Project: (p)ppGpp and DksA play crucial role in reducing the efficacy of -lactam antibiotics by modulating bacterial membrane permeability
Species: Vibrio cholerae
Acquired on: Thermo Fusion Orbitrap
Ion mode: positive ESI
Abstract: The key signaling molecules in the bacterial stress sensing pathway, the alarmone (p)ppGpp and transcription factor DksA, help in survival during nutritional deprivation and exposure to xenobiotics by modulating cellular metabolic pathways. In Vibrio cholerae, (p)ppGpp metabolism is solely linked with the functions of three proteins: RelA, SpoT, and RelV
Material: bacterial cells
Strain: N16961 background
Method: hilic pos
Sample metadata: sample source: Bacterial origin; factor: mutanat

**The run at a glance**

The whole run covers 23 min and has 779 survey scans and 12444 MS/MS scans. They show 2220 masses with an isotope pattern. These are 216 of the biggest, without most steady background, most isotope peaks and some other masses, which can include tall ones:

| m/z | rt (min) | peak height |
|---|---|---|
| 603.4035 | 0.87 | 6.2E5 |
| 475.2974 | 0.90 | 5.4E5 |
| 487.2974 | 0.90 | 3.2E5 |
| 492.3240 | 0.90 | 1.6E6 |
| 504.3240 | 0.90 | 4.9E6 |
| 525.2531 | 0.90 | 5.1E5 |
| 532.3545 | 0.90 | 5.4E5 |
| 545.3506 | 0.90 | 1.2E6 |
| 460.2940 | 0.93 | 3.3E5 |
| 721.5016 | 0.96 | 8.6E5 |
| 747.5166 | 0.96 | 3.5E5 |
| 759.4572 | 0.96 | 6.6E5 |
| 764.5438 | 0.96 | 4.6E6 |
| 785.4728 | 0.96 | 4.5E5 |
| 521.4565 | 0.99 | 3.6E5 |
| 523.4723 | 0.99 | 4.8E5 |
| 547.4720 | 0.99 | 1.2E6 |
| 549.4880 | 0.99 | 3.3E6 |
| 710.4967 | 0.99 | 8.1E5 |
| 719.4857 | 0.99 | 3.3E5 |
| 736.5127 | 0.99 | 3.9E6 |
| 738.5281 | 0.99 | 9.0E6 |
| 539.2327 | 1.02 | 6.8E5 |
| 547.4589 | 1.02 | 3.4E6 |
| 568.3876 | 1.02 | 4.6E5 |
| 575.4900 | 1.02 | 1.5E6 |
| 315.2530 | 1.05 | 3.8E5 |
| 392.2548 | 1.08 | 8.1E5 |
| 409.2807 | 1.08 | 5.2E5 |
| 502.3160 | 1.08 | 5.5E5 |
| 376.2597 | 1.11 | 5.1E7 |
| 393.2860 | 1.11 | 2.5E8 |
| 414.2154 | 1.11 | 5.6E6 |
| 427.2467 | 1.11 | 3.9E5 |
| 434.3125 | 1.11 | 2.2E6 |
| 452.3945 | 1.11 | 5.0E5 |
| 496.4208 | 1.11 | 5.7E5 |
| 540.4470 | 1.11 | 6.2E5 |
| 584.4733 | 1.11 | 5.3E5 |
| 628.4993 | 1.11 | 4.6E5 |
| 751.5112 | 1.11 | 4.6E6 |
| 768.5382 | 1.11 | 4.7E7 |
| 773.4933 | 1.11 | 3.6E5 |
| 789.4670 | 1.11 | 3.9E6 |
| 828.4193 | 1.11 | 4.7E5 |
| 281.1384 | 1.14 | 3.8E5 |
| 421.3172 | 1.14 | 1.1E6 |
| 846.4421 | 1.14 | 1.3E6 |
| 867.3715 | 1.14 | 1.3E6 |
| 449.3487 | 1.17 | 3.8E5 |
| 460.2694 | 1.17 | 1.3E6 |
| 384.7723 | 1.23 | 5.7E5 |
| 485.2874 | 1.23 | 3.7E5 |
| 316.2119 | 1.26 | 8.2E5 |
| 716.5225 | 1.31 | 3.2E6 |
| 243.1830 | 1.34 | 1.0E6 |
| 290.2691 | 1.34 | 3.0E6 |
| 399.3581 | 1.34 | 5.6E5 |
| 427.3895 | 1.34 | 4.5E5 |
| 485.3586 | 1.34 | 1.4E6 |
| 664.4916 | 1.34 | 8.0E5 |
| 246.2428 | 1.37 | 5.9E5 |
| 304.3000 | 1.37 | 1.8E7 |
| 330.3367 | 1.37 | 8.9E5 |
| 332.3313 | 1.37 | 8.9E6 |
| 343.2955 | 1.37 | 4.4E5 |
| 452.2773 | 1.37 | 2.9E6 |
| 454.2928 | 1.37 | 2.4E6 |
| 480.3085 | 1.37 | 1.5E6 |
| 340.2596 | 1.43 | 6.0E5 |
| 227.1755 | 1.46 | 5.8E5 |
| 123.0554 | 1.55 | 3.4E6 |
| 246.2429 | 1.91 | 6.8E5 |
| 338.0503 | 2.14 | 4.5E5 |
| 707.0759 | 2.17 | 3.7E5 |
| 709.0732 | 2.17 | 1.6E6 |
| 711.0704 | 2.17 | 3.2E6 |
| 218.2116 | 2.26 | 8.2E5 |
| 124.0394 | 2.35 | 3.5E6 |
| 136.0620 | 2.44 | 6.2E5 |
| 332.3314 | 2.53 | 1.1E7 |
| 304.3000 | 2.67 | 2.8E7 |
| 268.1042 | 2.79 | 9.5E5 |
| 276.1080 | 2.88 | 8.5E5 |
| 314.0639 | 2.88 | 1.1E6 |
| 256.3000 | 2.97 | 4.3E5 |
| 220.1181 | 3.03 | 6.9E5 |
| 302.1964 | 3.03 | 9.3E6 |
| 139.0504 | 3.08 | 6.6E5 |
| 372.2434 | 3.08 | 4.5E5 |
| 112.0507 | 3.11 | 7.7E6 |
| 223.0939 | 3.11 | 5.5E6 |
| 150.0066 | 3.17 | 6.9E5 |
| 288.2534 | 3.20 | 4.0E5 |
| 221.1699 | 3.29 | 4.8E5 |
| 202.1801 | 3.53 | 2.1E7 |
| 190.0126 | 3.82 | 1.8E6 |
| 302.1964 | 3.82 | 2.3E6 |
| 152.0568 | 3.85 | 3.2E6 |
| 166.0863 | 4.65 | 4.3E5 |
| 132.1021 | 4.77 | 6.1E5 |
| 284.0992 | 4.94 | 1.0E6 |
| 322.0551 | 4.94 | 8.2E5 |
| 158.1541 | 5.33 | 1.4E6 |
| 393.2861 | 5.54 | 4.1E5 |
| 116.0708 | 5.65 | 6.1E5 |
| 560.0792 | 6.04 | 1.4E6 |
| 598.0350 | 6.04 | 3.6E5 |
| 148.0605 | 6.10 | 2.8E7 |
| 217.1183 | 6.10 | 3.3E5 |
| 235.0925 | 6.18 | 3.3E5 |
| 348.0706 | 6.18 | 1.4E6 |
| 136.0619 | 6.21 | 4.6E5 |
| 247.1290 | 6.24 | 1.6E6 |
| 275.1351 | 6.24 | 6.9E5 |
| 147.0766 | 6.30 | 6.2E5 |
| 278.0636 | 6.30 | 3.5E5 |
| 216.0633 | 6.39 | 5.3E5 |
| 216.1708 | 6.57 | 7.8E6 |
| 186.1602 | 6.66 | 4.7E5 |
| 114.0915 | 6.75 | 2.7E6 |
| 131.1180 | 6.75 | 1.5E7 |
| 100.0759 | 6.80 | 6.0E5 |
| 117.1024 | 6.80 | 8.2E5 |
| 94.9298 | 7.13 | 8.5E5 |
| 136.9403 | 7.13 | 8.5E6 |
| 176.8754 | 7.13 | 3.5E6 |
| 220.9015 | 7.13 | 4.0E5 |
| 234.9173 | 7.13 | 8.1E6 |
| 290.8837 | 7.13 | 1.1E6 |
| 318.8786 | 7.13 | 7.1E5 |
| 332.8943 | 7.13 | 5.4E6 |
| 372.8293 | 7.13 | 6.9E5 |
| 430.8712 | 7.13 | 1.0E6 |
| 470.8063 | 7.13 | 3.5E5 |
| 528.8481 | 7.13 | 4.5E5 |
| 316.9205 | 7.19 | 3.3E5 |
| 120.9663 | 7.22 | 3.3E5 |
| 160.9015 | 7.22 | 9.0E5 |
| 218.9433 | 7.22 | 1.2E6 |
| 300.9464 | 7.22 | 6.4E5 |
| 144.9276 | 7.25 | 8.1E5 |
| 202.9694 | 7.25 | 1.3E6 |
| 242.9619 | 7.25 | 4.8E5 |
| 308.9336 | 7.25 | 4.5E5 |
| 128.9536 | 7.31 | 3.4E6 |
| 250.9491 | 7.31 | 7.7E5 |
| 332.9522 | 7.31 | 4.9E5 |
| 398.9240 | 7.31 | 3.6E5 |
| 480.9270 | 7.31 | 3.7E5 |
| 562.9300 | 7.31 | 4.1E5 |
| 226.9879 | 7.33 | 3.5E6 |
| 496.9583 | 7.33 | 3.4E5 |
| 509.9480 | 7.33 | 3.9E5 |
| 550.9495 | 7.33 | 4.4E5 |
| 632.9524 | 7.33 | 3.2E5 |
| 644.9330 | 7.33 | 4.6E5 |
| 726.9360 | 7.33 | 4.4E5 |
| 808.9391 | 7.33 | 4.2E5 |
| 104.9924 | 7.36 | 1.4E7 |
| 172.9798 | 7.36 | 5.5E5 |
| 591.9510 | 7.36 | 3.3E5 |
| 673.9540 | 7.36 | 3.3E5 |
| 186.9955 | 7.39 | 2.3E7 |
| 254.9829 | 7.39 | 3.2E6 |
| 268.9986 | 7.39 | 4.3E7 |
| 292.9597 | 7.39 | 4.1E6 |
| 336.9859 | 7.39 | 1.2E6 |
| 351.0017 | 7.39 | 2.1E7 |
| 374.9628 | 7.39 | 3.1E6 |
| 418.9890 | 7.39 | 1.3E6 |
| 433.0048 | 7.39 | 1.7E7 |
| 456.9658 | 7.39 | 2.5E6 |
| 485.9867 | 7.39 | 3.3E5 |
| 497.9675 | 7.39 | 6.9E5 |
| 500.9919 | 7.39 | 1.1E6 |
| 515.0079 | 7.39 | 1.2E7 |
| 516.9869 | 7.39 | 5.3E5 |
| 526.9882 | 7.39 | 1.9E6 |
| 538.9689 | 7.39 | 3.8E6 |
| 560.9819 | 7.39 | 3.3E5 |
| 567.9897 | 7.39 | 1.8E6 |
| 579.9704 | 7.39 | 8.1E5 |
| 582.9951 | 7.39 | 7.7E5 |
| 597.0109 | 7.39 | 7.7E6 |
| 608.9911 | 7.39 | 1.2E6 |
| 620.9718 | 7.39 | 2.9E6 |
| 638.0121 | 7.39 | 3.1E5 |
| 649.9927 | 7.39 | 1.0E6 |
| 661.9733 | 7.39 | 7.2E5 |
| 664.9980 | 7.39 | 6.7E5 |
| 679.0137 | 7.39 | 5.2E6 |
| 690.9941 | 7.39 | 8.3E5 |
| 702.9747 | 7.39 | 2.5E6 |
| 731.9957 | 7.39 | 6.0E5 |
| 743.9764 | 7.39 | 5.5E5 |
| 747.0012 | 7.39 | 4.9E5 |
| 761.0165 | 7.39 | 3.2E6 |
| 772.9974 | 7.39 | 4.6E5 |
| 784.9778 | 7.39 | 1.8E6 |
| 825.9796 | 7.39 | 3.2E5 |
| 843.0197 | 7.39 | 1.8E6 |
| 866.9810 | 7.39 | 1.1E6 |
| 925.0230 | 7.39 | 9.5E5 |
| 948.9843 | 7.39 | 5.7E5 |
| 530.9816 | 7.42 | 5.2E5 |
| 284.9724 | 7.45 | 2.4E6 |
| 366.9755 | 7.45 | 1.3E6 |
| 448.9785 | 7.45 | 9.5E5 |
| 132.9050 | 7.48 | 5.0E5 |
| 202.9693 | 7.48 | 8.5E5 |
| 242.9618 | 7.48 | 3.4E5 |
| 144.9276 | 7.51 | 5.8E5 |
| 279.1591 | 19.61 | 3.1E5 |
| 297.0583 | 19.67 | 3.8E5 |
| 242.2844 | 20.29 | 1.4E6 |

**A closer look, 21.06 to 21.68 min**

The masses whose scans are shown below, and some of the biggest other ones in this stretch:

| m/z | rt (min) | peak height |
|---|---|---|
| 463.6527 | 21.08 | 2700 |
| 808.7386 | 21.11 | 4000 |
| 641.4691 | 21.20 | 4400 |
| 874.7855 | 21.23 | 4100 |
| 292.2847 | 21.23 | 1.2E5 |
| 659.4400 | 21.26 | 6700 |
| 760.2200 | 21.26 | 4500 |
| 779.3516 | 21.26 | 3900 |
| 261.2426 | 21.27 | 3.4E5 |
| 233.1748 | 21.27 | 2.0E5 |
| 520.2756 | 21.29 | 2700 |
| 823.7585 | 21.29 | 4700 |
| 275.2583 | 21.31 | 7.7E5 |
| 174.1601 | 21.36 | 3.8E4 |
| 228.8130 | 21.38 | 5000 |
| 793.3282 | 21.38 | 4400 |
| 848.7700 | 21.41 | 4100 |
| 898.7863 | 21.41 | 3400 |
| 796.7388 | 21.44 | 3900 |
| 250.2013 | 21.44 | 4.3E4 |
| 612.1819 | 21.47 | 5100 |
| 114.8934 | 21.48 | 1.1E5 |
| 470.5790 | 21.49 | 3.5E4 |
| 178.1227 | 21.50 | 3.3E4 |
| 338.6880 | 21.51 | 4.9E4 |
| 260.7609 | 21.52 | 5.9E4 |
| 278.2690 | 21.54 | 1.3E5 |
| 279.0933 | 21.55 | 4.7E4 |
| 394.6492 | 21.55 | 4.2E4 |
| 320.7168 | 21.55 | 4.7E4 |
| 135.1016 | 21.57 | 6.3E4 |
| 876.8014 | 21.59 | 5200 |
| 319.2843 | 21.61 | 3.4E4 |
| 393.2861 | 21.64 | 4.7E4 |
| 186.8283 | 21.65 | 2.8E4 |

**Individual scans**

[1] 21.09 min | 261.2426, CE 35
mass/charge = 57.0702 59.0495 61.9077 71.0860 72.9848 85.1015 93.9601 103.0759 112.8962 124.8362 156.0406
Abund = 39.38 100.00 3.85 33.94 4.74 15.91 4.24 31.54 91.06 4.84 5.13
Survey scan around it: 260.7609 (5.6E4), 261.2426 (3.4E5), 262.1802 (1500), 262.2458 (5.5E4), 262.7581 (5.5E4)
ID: Ion C15H33O3+, likely [M+H]+ of C15H32O3; structure open. Likely class: Organooxygen compounds.
Fragment ions:
  57.0702 C4H9+
  59.0495 C3H7O+
  71.0860 C5H11+
  85.1015 C6H13+
  103.0759 C5H11O2+
Chance of each structure for C15H32O3 [M+H]+:
  0.45 1-[2-(2-methoxyethoxy)ethoxy]decane, CCCCCCCCCCOCCOCCOC
  0.55 none of these

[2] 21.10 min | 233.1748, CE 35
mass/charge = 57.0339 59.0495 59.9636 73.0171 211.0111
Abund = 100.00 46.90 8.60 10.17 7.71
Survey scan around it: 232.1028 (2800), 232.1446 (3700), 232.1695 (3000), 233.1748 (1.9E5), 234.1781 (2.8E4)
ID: The ion is C12H25O4+.
Fragment ions:
  57.0339 C3H5O+
  59.0495 C3H7O+
Chance of each structure:
  0.08 3-[3-(3-prop-2-enoxypropoxy)propoxy]propan-1-ol, C=CCOCCCOCCCOCCCO as [M+H]+
  0.06 Tetrapropylene glycol, CC(O)COC(C)COC(C)COC(C)CO as [M+H-H2O]+
  0.04 CC=COC(C)COCC(C)OCC(C)O as [M+H]+ (in silico)
  0.82 none of these

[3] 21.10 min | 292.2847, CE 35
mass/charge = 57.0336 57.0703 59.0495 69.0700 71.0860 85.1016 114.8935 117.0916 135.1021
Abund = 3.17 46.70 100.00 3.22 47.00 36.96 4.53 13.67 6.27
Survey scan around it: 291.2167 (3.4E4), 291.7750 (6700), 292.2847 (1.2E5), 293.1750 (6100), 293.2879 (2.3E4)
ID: Ion C16H38NO3+, likely [M+NH4]+ of C16H34O3; structure open.
Fragment ions:
  57.0703 C4H9+
  59.0495 C3H7O+
  71.0860 C5H11+
  85.1016 C6H13+
  117.0916 C6H13O2+
  135.1021 C6H15O3+

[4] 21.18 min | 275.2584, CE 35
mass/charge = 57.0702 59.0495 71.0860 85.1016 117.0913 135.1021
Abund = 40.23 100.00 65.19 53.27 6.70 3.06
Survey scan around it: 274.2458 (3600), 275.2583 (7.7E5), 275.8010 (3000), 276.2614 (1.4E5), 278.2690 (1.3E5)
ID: Ion C16H35O3+, likely [M+H]+ of C16H34O3; structure open.
Fragment ions:
  57.0702 C4H9+
  59.0495 C3H7O+
  71.0860 C5H11+
  85.1016 C6H13+
  117.0913 C6H13O2+
Chance of each structure for C16H34O3 [M+H]+:
  0.11 1-(1-decoxypropan-2-yloxy)propan-2-ol, CCCCCCCCCCOCC(C)OCC(C)O
  0.08 CC(C)CCCC(C)CCOCC(C)OCC(C)O (in silico)
  0.81 none of these

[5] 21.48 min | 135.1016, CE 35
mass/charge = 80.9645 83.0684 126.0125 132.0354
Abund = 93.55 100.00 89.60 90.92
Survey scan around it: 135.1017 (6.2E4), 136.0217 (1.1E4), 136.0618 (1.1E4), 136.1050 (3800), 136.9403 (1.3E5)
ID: Ion C6H15O3+, likely [M+H]+ of C6H14O3; structure open. Much of the strong signal is not assigned to this ion.

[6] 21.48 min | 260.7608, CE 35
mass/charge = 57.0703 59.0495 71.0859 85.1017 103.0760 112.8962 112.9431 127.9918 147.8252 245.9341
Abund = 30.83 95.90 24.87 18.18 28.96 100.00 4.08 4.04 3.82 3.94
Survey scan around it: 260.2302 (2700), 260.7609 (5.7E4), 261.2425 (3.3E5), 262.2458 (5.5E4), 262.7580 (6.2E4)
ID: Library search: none. No confident formula. The spectrum may be mixed.

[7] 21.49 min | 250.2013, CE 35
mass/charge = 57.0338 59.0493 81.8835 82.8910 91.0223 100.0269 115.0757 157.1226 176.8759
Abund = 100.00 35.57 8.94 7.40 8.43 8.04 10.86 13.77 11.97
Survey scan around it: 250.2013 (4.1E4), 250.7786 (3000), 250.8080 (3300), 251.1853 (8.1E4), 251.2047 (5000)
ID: Ion formula probably C12H28NO4+.
Fragment ions:
  57.0338 C3H5O+
  59.0493 C3H7O+
  115.0757 C6H11O2+
  157.1226 C9H17O2+
Chance of each structure for C12H24O4 [M+NH4]+:
  0.31 C=CCOCC(C)OCC(C)OCC(C)O
  0.05 2-[2-(2-prop-2-enoxypropoxy)propoxy]propan-1-ol, C=CCOC(C)COC(C)COC(C)CO
  0.64 none of these

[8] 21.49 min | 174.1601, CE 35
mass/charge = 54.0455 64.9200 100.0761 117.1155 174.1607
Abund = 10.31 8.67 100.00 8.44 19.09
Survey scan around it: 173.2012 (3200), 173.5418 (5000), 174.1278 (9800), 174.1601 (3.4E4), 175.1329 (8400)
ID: Ion formula probably C8H20N3O+.
Fragment ions:
  100.0761 C5H10NO+
  174.1607 C8H20N3O+ precursor

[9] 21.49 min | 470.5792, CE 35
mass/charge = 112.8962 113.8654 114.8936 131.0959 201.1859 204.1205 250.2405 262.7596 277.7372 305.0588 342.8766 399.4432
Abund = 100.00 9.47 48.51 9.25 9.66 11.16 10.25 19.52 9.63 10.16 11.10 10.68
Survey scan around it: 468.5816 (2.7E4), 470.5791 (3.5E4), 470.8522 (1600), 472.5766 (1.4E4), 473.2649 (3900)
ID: Likely inorganic or metal-containing ion.

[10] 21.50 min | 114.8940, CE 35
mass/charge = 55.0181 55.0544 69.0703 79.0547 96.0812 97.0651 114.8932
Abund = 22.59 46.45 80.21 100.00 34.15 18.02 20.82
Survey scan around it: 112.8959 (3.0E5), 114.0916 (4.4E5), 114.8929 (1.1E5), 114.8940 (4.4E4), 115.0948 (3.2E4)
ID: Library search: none. No confident formula.

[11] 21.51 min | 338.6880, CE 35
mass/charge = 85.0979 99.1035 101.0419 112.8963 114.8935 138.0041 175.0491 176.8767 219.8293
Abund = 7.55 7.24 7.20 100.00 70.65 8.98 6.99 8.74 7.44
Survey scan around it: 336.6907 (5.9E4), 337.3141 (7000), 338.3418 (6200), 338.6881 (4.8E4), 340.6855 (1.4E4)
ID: Likely inorganic or metal-containing ion. A better scan would help confirm this.

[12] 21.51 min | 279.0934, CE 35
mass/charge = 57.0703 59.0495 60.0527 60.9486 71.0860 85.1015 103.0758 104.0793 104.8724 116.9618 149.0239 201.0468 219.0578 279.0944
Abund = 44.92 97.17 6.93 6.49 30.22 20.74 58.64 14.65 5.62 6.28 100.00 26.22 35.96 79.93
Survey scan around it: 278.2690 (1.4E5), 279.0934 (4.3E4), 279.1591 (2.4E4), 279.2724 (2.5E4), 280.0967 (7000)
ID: Ion formula probably C18H16OP+. The spectrum may be mixed.

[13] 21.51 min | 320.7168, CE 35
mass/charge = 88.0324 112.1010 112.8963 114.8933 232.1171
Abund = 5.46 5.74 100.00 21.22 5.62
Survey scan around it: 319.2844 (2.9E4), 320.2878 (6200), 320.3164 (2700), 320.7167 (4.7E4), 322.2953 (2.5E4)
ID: Likely inorganic or metal-containing ion.

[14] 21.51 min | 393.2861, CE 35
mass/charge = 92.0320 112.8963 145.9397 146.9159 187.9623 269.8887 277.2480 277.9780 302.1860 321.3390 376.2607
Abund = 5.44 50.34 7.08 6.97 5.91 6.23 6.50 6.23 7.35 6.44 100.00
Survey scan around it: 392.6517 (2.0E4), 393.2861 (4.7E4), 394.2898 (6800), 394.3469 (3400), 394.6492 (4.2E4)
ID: Ion formula probably C21H37N4O3+. A better scan would help confirm this.
Fragment ions:
  376.2607 C21H34N3O3+

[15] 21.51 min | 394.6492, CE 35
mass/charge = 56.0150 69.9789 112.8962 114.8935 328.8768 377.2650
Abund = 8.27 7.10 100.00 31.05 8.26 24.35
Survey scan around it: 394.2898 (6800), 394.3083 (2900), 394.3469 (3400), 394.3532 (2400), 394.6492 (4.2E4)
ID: Likely inorganic or metal-containing ion. A better scan would help confirm this.

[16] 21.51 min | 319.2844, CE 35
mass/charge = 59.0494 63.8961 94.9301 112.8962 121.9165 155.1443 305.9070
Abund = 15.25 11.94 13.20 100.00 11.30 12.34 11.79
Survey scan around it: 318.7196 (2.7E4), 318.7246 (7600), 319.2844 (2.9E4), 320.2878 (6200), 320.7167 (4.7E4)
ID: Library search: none. No confident formula. The spectrum may be mixed.

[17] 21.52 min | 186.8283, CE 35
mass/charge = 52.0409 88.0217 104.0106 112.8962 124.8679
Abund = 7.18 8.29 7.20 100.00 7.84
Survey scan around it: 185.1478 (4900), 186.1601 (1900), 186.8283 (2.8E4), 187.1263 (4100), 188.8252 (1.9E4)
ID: Likely inorganic or metal-containing ion. A better scan would help confirm this.

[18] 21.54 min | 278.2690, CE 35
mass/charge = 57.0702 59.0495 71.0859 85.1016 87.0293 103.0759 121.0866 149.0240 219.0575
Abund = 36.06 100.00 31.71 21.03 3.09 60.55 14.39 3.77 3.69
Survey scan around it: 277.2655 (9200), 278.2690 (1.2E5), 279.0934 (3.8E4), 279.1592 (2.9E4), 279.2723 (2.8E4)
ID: Tentatively 1-[2-(2-methoxyethoxy)ethoxy]decane, CCCCCCCCCCOCCOCCOC or a related isomer (C15H32O3, [M+NH4]+). Likely class: Organooxygen compounds.
Fragment ions:
  57.0702 C4H9+
  59.0495 C3H7O+
  71.0859 C5H11+
  85.1016 C6H13+
  103.0759 C5H11O2+
  121.0866 C5H13O3+

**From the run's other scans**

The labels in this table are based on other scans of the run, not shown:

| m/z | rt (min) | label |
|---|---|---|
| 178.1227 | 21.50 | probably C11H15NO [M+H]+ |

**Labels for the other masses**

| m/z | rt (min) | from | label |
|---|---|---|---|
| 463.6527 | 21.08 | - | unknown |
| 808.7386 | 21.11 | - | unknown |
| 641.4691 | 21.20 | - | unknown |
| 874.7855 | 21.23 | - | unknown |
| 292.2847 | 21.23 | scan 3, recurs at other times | probably C16H34O3 [M+NH4]+ (perhaps background, or a peak's tail) |
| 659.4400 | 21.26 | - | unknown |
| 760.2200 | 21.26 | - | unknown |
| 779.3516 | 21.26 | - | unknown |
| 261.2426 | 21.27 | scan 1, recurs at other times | probably C15H32O3 [M+H]+ (perhaps background, or a peak's tail) |
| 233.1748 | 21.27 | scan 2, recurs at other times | C12H25O4+ (perhaps background, or a peak's tail) |
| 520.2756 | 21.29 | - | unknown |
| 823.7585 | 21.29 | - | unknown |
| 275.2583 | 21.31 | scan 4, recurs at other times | probably C16H34O3 [M+H]+ (perhaps background, or a peak's tail) |
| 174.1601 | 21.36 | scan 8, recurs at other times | tentatively C8H20N3O+ (perhaps background, or a peak's tail) |
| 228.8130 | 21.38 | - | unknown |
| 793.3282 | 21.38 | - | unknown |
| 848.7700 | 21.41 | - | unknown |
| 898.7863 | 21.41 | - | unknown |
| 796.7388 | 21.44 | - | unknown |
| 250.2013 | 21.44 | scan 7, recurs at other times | tentatively C12H28NO4+ (perhaps background, or a peak's tail) |
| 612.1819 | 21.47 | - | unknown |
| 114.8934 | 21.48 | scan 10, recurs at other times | unknown (perhaps background, or a peak's tail) |
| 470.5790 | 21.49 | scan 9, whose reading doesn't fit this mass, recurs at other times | unknown (perhaps background, or a peak's tail) |
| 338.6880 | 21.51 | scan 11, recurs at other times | probably an inorganic or metal-containing ion (perhaps background, or a peak's tail) |
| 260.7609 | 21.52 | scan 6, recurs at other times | unknown (perhaps background, or a peak's tail) |
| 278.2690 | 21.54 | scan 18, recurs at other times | tentatively 1-[2-(2-methoxyethoxy)ethoxy]decane or an isomer, C15H32O3 [M+NH4]+, usually a lab contaminant (perhaps background, or a peak's tail) |
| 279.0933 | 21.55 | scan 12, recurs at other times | tentatively C18H16OP+ (the spectrum may be mixed) (perhaps background, or a peak's tail) |
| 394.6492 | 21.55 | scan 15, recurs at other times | probably an inorganic or metal-containing ion (perhaps background, or a peak's tail) |
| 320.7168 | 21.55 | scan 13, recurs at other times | probably an inorganic or metal-containing ion (perhaps background, or a peak's tail) |
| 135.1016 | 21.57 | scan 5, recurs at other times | probably C6H14O3 [M+H]+ (the spectrum may be mixed) (perhaps background, or a peak's tail) |
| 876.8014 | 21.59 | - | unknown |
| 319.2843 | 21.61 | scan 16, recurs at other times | unknown (perhaps background, or a peak's tail) |
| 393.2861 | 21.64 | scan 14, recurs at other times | tentatively C21H37N4O3+ (perhaps background, or a peak's tail) |
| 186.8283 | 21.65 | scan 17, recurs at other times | probably an inorganic or metal-containing ion (perhaps background, or a peak's tail) |